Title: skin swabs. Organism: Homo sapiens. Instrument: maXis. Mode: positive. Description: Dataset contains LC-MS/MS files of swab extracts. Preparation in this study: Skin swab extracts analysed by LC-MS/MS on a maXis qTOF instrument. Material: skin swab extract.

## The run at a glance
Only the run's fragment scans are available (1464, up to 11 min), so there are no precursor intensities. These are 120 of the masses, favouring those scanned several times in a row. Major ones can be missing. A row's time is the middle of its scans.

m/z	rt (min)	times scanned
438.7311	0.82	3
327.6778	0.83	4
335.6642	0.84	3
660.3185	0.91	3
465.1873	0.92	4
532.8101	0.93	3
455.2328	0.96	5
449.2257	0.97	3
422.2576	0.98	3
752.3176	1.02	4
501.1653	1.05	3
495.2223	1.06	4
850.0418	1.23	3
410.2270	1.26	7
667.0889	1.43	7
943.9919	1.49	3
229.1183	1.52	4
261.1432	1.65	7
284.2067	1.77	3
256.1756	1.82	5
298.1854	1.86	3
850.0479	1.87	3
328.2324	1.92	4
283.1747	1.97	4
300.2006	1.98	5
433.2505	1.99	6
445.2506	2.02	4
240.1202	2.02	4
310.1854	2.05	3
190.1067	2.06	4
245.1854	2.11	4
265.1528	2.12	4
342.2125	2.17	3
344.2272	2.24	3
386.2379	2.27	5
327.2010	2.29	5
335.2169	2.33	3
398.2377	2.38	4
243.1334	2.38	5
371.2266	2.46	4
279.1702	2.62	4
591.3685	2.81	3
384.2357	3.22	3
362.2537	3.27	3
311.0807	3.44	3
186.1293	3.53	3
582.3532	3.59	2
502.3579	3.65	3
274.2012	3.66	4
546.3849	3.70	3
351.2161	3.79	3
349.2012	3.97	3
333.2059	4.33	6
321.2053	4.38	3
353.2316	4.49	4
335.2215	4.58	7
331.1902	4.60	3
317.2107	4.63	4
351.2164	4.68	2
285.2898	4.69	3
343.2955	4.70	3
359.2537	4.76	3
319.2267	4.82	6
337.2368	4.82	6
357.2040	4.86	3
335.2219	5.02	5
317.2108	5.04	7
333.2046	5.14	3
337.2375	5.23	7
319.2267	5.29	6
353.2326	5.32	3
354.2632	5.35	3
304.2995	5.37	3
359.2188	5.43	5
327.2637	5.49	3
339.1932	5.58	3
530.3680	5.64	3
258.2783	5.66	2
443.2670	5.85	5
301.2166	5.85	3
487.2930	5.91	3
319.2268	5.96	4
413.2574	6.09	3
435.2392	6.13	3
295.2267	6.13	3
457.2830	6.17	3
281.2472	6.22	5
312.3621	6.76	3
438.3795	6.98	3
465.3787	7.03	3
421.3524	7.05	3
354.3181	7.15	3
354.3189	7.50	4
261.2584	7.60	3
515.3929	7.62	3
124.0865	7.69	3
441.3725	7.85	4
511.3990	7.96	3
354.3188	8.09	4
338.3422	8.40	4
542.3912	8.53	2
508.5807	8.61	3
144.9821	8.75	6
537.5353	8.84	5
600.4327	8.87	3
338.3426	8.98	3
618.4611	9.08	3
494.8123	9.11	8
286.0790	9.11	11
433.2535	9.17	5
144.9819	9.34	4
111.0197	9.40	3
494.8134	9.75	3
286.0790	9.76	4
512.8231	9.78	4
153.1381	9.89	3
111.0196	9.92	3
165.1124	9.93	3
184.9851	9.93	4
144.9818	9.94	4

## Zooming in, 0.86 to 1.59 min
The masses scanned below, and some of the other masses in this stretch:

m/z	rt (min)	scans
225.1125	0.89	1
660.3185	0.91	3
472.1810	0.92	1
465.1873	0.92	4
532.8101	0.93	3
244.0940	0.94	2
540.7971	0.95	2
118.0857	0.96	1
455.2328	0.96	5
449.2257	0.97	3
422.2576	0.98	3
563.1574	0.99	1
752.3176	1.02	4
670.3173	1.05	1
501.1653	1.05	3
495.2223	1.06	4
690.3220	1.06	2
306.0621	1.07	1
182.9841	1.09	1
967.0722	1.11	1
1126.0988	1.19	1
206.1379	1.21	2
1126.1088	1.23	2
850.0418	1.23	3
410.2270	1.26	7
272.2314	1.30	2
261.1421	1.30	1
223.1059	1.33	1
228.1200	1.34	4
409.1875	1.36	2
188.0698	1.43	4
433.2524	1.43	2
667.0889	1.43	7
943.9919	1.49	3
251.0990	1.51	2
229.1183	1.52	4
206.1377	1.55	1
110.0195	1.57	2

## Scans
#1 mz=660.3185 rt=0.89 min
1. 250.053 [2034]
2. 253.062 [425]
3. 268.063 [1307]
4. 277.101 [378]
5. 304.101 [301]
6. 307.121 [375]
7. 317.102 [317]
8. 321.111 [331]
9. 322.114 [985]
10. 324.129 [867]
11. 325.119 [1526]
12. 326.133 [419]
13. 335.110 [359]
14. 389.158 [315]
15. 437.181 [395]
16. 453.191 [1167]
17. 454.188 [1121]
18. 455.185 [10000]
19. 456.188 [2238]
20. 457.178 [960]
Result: Ranked ion formulas (unconfirmed): C31H50NO14+, score 0.09.

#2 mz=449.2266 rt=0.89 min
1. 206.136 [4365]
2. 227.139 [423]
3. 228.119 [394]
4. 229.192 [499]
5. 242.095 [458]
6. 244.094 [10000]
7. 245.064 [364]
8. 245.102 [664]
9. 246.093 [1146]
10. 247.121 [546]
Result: Ranked ion formulas (unconfirmed): C23H33N2O7+, score 0.10.

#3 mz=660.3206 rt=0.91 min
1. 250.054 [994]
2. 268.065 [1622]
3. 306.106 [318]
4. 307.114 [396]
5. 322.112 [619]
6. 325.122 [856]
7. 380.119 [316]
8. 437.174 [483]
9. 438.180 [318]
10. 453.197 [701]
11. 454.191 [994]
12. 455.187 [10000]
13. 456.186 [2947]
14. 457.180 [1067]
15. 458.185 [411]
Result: Ranked ion formulas (unconfirmed): C31H50NO14+, score 0.22.

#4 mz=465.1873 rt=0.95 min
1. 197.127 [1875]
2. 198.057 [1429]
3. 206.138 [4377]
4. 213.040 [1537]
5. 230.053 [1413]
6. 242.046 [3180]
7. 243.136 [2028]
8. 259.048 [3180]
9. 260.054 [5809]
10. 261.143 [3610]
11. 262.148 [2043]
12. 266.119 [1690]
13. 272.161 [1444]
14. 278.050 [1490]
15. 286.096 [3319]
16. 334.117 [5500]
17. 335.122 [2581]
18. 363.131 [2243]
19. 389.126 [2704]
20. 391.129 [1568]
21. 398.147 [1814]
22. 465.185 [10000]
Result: Not annotated.

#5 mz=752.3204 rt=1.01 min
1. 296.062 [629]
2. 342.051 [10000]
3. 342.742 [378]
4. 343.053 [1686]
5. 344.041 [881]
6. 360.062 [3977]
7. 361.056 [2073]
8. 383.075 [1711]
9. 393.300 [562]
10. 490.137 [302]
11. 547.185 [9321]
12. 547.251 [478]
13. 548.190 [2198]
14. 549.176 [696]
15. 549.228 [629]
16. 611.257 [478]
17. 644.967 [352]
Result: Ranked ion formulas (unconfirmed): C47H46NO8+, score 0.13.

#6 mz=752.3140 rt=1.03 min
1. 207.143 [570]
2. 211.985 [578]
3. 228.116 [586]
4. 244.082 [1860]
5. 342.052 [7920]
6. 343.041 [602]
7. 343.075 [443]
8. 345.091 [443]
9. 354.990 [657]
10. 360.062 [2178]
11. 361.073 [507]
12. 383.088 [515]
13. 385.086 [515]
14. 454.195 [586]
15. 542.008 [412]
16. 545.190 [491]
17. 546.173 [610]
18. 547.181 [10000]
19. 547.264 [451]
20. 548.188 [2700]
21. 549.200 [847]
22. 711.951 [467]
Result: Ranked ion formulas (unconfirmed): C36H50NO16+, score 0.14.

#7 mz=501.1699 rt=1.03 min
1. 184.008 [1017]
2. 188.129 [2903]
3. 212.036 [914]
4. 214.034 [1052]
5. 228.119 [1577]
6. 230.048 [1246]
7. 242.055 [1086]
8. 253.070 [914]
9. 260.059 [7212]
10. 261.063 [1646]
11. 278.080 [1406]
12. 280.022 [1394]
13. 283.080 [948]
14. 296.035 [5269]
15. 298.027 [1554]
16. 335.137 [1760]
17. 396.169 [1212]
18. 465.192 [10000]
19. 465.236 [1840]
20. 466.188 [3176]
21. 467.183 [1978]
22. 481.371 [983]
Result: Mass differences fit H2S to 467.183, HCl to 465.192.

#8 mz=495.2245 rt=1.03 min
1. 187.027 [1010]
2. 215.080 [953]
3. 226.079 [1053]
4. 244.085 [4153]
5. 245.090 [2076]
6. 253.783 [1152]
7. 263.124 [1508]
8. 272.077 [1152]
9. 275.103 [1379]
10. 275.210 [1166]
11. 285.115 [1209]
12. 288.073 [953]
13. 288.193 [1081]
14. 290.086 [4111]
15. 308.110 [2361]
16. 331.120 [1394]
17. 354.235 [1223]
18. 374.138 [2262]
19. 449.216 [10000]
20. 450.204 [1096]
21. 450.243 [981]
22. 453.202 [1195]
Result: Mass differences fit CH3NO to 450.204, CH2O2 to 449.216.

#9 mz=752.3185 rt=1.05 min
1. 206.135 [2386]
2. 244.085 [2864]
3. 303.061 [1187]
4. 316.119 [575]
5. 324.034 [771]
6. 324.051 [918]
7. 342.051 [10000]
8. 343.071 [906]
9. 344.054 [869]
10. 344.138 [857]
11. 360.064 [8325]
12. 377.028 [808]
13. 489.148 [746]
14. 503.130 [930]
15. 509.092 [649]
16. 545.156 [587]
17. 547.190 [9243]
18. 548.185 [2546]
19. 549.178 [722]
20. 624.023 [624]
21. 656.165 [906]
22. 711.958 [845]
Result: Unassigned.

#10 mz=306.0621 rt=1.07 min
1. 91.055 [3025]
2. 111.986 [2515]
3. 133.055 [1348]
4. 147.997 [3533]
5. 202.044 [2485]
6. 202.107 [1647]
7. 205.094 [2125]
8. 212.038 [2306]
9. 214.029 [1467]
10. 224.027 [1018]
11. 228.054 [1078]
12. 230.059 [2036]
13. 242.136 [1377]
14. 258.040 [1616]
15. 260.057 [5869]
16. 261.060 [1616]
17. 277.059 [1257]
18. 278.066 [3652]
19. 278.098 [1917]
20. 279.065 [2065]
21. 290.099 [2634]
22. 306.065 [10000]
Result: Ranked ion formulas (unconfirmed): C11H16NO7S+, score 0.12. Mass differences fit CO to 278.066, CH2O2 to 260.057.

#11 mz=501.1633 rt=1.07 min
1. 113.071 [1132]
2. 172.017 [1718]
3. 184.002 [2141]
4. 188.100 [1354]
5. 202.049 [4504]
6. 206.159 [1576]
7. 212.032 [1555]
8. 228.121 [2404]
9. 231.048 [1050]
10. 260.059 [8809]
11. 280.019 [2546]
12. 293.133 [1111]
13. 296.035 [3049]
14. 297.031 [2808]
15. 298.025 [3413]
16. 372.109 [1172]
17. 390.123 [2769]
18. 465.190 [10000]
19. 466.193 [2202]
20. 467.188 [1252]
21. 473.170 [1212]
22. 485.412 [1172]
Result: Mass differences fit CO to 473.170, HCl to 465.190.

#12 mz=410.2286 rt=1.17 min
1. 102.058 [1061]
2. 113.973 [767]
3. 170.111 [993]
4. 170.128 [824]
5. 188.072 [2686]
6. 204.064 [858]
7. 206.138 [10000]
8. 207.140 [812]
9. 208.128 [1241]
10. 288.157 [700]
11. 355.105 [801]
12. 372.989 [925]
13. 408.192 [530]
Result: Ranked ion formulas (unconfirmed): C16H38NNaO7P+, score 0.58; C18H37NO7P+, score 0.18.

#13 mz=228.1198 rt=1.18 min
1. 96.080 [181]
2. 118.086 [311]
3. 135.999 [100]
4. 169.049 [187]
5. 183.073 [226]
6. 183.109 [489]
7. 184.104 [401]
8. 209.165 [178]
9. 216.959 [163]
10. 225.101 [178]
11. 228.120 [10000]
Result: Ion formula probably C9H19NNaO4+. This ion alone may not settle the call.

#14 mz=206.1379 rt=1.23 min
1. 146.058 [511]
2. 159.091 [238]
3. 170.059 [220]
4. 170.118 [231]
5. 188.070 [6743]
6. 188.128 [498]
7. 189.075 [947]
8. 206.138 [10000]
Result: The ion is C9H20NO4+.

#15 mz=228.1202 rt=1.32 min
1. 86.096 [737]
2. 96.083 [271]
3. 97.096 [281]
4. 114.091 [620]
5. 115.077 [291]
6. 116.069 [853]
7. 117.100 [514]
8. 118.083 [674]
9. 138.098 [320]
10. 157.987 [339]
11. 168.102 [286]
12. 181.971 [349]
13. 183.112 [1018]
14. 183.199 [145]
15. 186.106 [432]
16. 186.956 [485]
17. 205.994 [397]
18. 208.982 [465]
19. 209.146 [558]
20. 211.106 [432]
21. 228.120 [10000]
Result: The ion is C9H19NNaO4+. This ion alone may not settle the call.

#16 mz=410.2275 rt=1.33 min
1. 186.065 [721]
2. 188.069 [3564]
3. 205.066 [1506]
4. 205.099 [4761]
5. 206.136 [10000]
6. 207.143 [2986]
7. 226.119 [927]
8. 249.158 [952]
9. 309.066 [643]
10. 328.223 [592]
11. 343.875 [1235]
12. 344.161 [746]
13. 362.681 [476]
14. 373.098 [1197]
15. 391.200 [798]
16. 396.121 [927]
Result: Ranked ion formulas (unconfirmed): C20H32N3O6+, score 0.10.

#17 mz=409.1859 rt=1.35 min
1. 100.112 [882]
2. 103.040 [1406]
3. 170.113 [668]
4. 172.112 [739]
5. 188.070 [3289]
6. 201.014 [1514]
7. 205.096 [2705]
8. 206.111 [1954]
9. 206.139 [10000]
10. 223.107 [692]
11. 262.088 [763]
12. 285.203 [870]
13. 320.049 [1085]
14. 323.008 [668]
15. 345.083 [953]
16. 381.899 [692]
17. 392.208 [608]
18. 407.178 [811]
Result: Ion formula probably C22H25N4O4+. A better scan would help confirm this.

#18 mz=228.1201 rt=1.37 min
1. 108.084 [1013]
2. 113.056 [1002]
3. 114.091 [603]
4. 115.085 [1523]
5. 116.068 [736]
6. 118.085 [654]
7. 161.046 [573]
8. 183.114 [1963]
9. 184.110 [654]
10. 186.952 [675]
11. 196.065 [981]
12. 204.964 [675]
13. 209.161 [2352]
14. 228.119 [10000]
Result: The ion is C9H19NNaO4+. This ion alone may not settle the call.

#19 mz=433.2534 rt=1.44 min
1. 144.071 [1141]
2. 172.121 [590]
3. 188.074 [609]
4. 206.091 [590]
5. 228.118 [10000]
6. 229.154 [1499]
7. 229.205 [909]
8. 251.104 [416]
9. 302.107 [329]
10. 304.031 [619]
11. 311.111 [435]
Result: Tentatively Dexpanthenol, CC(C)(CO)C(O)C(=O)NCCCO (C9H19NO4, [2M+Na]+). This ion alone may not settle the call. Confidence 0.55.
Fragment ions: 228.118 C9H19NNaO4+

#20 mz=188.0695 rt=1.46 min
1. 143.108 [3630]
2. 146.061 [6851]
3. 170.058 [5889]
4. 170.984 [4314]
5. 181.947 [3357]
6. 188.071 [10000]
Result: Ion formula probably C11H10NO2+. Confidence 0.56.
Fragment ions: 146.061 C9H8NO+ (C2H2O lost) | 170.058 C11H8NO+ (H2O lost) | 188.071 precursor

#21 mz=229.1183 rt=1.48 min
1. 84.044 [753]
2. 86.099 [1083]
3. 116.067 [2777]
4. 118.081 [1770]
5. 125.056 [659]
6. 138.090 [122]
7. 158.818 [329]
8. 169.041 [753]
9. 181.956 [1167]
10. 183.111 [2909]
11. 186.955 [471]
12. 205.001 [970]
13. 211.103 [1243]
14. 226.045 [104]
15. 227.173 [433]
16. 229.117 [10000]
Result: C10H17N2O4+; most likely C10H16N2O4 as [M+H]+. No structure assigned.

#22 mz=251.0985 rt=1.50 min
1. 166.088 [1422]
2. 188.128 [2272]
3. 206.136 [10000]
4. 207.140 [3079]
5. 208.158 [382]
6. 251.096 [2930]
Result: Comes out with scan 21, and the two masses fit one molecule, C10H16N2O4, as [M+H]+ there and [M+Na]+ here. So this ion is probably C10H16N2NaO4+.

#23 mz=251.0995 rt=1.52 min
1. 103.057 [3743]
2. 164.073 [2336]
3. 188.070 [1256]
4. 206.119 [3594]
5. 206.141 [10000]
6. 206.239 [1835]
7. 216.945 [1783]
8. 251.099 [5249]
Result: Appears at about the same time as scan 21, and the two masses fit one molecule, C10H16N2O4, as [M+H]+ there and [M+Na]+ here. So this ion is probably C10H16N2NaO4+.

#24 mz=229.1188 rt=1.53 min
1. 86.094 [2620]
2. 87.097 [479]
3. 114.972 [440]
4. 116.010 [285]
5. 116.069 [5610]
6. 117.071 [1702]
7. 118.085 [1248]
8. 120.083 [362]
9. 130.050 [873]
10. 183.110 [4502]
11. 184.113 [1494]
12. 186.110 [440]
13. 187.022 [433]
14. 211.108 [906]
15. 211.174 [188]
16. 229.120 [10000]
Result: The ion is C10H17N2O4+. A better scan would help confirm this.

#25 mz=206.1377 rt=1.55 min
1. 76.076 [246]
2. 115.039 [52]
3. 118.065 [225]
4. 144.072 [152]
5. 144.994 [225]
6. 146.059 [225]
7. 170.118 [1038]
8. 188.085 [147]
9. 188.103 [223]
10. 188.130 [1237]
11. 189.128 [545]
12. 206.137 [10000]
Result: Tentatively Dexpanthenol, CC(C)(CO)C(O)C(=O)NCCCO (C9H19NO4, [M+H]+). Confidence 0.62.
Candidates for C9H19NO4 [M+H]+, with the chance of each: Dexpanthenol, CC(C)(CO)C(O)C(=O)NCCCO (62%) | CC(O)CNC(=O)C(O)C(C)(C)CO (in silico) (6%) | something else (32%)
Fragment ions: 76.076 C3H10NO+ | 118.065 C8H8N+ | 170.118 C9H16NO2+ (2 H2O lost) | 188.130 C9H18NO3+ (H2O lost) | 206.137 precursor

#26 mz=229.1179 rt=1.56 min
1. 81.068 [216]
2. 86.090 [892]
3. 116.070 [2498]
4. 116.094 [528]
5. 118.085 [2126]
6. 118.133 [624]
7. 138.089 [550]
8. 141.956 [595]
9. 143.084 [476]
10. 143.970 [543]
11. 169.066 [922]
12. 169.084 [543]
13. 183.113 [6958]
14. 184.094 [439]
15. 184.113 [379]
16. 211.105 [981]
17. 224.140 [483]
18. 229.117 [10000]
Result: C10H17N2O4+; most likely C10H16N2O4 as [M+H]+. No structure assigned. Confidence 0.89.
Candidates for C10H16N2O4 [M+H]+, with the chance of each: Pyroglutamylvaline, CC(C)C(NC(=O)C1CCC(=O)N1)C(=O)O (30%) | 3-(3,6-dioxo-5-propan-2-ylpiperazin-2-yl)propanoic acid, CC(C)C1NC(=O)C(CCC(=O)O)NC1=O (11%) | something else (59%)
Fragment ions: 116.070 C5H10NO2+ | 118.085 C5H12NO2+ | 169.084 C9H13O3+ (CH4N2O lost) | 183.113 C9H15N2O2+ (CH2O2 lost) | 211.105 C10H15N2O3+ (H2O lost) | 229.117 precursor

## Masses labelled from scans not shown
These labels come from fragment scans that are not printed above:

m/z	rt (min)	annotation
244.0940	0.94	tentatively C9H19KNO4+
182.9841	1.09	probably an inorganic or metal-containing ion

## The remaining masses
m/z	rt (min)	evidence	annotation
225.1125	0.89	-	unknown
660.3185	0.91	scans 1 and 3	unknown
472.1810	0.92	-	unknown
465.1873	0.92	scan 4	unknown
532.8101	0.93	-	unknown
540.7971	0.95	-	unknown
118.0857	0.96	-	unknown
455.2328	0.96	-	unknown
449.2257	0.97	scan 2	unknown
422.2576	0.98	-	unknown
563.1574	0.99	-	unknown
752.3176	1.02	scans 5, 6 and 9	unknown
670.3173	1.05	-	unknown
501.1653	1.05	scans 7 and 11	unknown
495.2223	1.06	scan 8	unknown
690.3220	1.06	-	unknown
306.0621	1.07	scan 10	unknown
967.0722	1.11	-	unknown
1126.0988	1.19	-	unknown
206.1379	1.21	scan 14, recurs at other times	probably C9H20NO4+ (perhaps background, or a peak's tail)
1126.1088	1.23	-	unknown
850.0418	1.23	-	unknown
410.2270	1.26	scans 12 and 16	unknown
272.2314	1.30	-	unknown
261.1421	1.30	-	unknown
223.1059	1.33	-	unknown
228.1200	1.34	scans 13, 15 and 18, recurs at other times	tentatively C9H19NNaO4+ (perhaps background, or a peak's tail)
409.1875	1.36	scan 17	tentatively C22H25N4O4+
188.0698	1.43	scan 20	tentatively C11H10NO2+
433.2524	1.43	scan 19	tentatively Dexpanthenol, C9H19NO4 [2M+Na]+
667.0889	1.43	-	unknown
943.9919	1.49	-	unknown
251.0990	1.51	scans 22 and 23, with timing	probably [M+Na]+ of the molecule that gives 229.1183 (C10H16N2O4)
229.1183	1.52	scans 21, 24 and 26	probably C10H16N2O4 [M+H]+
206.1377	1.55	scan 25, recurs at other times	tentatively Dexpanthenol, C9H19NO4 [M+H]+ (perhaps background, or a peak's tail)
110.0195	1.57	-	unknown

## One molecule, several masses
- At 1.52 min, 2 masses probably come from one molecule, C10H16N2O4: 229.1183 [M+H]+ and 251.0990 [M+Na]+.